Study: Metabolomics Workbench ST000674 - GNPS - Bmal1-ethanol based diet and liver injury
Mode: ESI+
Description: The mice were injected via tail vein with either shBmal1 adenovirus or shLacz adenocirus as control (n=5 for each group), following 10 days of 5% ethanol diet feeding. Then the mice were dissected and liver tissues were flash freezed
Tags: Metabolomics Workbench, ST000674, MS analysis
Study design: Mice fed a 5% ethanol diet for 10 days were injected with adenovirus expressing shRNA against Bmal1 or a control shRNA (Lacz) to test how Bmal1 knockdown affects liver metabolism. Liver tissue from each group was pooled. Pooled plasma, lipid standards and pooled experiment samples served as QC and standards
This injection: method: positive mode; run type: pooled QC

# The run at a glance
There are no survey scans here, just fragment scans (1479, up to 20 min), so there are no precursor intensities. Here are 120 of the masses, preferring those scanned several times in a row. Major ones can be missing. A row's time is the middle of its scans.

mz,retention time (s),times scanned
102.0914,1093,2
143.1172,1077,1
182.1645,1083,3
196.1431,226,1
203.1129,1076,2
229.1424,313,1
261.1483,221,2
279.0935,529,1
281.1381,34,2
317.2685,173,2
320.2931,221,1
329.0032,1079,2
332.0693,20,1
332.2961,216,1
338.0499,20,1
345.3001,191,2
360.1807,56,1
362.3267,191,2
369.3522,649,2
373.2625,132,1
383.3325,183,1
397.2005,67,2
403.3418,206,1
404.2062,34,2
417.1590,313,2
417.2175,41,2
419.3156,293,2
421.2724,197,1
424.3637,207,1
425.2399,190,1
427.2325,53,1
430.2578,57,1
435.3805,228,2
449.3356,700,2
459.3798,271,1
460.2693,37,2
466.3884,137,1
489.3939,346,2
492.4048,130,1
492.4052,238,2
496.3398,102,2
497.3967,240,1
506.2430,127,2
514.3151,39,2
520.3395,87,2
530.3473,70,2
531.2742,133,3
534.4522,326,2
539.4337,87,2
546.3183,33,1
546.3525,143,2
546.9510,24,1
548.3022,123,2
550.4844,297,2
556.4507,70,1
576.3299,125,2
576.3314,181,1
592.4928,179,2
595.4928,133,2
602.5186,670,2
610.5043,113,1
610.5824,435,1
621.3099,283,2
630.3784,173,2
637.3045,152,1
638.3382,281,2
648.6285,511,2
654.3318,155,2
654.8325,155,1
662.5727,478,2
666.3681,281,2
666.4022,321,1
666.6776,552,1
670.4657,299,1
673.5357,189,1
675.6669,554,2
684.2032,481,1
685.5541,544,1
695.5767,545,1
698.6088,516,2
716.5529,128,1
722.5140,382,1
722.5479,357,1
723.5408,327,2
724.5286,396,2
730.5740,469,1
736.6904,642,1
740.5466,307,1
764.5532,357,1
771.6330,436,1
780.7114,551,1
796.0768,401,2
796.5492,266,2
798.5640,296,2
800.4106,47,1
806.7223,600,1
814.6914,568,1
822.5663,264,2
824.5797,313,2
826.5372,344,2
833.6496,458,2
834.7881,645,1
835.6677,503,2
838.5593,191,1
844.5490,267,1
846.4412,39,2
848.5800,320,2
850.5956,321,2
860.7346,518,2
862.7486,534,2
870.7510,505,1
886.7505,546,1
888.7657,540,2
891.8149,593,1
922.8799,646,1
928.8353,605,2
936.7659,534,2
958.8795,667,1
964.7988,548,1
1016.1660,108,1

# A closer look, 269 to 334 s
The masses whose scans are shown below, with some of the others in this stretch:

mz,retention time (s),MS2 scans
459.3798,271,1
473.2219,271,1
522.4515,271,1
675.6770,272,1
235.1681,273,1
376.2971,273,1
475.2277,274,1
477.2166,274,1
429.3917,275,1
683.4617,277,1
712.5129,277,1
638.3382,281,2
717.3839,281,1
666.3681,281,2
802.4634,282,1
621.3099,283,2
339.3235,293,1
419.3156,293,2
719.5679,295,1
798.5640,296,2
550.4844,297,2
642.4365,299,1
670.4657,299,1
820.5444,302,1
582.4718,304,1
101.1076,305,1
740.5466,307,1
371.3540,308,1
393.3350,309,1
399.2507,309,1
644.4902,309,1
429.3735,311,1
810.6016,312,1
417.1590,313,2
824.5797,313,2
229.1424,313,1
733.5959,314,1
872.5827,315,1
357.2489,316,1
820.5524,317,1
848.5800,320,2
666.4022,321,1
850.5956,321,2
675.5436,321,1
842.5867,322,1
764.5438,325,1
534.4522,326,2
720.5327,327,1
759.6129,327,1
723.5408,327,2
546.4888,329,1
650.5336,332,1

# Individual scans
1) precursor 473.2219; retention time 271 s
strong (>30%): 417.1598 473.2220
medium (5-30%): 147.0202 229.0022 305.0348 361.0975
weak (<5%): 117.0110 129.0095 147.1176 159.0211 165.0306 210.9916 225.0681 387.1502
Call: Losses from the precursor: C4H8 to 417.1598. Tentative formulas, best first: C23H39O6P2+ 0.23. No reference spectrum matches.

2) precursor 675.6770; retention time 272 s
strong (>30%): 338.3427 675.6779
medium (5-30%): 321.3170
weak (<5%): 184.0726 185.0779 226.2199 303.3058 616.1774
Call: Composition C44H87N2O2+; not identified further.

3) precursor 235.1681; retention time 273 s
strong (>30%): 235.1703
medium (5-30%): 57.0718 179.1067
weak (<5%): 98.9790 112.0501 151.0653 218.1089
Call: Losses from the precursor: C4H8 to 179.1067. [M+H]+ of C15H22O2; a weak lead is 3,5-Ditert-butyl-4-hydroxybenzaldehyde, CC(C)(C)c1cc(C=O)cc(C(C)(C)C)c1O or something close to it.

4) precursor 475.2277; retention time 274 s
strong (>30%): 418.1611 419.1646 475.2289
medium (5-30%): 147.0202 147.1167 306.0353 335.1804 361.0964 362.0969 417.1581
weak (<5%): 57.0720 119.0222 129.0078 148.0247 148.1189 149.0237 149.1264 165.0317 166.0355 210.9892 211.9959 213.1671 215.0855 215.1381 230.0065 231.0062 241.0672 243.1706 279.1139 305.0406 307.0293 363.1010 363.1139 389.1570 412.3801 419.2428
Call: Losses from the precursor: C4H8 to 419.1646. Fragments with one fitting formula: 147.1167 C11H15+. No formula scored well. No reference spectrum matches.

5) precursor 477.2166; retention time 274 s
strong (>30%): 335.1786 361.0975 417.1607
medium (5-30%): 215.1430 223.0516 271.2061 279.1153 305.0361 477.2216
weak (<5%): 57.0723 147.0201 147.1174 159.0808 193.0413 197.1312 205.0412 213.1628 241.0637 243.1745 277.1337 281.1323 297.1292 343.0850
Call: Tentative formulas, best first: C29H34O4P+ 0.64. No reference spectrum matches.

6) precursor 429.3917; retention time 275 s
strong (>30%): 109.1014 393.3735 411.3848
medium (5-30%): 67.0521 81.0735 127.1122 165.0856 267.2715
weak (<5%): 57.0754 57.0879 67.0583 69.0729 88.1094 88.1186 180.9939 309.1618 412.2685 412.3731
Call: Fragments: 411.3848 C26H51O3+, 393.3735 C26H49O2+, 109.1014 C8H13+. C26H53O4+; most likely C26H52O4 as [M+H]+. No structure assigned.

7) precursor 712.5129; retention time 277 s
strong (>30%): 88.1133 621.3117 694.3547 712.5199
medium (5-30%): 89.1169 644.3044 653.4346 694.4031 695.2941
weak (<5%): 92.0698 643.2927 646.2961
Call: Fragments with one fitting formula: 92.0698 C3H10NO2+, 88.1133 C5H14N+. No formula scored well. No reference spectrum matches.

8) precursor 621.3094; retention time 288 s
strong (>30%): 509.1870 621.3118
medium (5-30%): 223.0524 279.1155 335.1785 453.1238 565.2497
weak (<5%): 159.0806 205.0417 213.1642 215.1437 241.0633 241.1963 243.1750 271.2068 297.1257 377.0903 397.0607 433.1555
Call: C33H51O7P2+; most likely C33H50O7P2 as [M+H]+. No structure assigned.

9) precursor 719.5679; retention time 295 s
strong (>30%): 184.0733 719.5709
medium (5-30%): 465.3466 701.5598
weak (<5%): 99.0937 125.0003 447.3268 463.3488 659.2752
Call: C39H80N2O7P+; most likely C39H79N2O7P as [M+H]+. No structure assigned.

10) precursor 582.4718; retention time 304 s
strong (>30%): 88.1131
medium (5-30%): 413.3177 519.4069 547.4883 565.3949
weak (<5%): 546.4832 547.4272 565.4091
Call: Fragments with one fitting formula: 88.1131 C5H14N+. Tentative formulas, best first: C34H64NO6+ 0.33. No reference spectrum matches.

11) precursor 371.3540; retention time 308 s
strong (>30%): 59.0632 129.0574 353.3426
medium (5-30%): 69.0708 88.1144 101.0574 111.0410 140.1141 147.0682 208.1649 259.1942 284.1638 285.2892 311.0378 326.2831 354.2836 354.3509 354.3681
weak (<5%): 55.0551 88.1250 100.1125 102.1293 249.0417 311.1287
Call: Losses from the precursor: H2O to 353.3426. Fragments with one fitting formula: 69.0708 C5H9+. No formula scored well. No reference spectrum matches.

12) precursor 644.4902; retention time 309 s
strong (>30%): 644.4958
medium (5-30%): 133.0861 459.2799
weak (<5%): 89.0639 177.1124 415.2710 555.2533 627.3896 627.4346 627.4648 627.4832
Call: Losses from the precursor: NH3 to 627.4648. Peaks explained: 627.4648 C32H67O11+, 459.2799 C20H43O11+, 177.1124 C8H17O4+, 133.0861 C6H13O3+. [M+NH4]+ of C32H66O11; a weak lead is CCCCCCCCCCCCOCCOCCOCCOCCOCCOCCOCCOCCOCCOCCO or something close to it.
Ranked candidates for C32H66O11 [M+NH4]+:
19% CCCCCCCCCCCCOCCOCCOCCOCCOCCOCCOCCOCCOCCOCCO
3% CCCCCCCCCCC(C)OCCOCCOCCOCCOCCOCCOCCOCCOCCOCCO (in silico)
78% other

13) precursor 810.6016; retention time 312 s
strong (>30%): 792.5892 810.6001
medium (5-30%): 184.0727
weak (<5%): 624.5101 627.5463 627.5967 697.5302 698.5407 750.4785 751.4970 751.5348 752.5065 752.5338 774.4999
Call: Losses from the precursor: H2O to 792.5892. Assigned product ions: 792.5892 C46H83NO7P+, 184.0727 C5H15NO4P+. Best ion formula, uncertain: C46H85NO8P+.

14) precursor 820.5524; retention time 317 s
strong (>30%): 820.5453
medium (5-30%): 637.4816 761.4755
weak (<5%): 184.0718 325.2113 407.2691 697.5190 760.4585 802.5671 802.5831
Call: C44H80NNaO9P+; most likely C44H80NO9P as [M+Na]+. No structure assigned.

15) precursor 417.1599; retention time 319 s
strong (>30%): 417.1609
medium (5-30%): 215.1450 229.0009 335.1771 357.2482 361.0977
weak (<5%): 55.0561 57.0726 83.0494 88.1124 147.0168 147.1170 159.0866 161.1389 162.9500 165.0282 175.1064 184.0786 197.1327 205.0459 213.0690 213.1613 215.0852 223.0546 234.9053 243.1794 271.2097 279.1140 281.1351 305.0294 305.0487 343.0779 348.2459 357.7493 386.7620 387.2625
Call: Losses from the precursor: C4H8 to 361.0977. Fragments with one fitting formula: 161.1389 C6H17N4O+, 147.1170 C11H15+, 88.1124 C5H14N+. No formula scored well. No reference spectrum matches.

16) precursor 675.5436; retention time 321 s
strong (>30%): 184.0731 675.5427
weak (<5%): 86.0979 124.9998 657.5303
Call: C37H76N2O6P+; most likely C37H75N2O6P as [M+H]+. No structure assigned. Likely class: Sphingolipids.

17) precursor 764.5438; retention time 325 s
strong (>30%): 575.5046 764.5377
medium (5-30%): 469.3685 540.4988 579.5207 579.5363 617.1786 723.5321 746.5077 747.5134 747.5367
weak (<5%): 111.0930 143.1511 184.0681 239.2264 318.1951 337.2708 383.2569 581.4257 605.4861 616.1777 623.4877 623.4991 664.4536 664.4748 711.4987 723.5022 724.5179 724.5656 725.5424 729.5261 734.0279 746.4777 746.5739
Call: [M+NH4]+ of PG 34:2, C40H75O10P (rule-based lipid annotation). Only the total of carbons and double bonds is known.

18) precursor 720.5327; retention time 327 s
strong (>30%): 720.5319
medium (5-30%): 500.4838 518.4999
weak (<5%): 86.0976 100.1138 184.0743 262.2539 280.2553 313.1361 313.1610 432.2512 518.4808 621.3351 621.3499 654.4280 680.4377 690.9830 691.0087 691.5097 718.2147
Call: Tentative formulas, best first: C42H75NO6P+ 0.17. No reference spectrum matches.

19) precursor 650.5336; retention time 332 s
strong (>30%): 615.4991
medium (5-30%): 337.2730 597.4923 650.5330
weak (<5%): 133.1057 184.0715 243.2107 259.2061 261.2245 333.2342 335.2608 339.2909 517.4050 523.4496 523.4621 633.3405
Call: Losses from the precursor: H2O + NH3 to 615.4991. Fragment formulas: 615.4991 C39H67O5+, 597.4923 C39H65O4+, 337.2730 C21H37O3+. C39H72NO6+; most likely C39H68O6 as [M+NH4]+. No structure assigned. Likely class: Glycerolipids.

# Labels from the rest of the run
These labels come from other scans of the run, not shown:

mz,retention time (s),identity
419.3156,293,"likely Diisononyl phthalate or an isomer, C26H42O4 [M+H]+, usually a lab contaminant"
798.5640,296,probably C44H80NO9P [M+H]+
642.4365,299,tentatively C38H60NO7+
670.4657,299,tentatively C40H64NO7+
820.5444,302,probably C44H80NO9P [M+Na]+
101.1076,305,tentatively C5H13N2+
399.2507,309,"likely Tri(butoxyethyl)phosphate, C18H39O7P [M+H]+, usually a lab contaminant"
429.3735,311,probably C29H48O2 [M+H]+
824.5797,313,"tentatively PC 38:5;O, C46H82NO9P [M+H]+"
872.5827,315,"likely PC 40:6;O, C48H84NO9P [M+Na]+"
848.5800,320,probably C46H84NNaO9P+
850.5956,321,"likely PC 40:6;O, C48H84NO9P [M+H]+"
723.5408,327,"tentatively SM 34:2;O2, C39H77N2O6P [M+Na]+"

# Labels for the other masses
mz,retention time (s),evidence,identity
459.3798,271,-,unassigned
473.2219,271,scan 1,unassigned
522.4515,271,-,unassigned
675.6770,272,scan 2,C44H87N2O2+
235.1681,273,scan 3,"tentatively 3,5-Ditert-butyl-4-hydroxybenzaldehyde or an isomer, C15H22O2 [M+H]+, usually a lab contaminant"
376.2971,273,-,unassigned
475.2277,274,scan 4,unassigned
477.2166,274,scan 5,unassigned
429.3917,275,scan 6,probably C26H52O4 [M+H]+
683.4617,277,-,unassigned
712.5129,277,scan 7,unassigned
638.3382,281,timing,probably [M+NH4]+ of the molecule that gives 621.3099 (C33H50O7P2)
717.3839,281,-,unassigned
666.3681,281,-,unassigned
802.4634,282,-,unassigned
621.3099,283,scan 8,probably C33H50O7P2 [M+H]+
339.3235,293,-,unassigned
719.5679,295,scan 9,probably C39H79N2O7P [M+H]+
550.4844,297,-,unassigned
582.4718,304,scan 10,unassigned
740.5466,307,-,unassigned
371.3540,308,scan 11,unassigned
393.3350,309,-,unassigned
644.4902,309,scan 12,"tentatively CCCCCCCCCCCCOCCOCCOCCOCCOCCOCCOCCOCCOCCOCCO or an isomer, C32H66O11 [M+NH4]+, usually a lab contaminant"
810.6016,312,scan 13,tentatively C46H85NO8P+
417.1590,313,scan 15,unassigned
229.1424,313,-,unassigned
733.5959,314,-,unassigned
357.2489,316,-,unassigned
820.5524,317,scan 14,probably C44H80NO9P [M+Na]+
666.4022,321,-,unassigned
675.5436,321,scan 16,probably C37H75N2O6P [M+H]+
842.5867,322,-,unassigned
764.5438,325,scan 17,"PG 34:2 or its isomer BMP, C40H75O10P [M+NH4]+"
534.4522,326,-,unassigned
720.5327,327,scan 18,unassigned
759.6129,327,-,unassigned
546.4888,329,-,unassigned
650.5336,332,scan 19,probably C39H68O6 [M+NH4]+

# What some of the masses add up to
- At 283 s, 2 masses probably come from one molecule, C33H50O7P2: 621.3099 [M+H]+ and 638.3382 [M+NH4]+.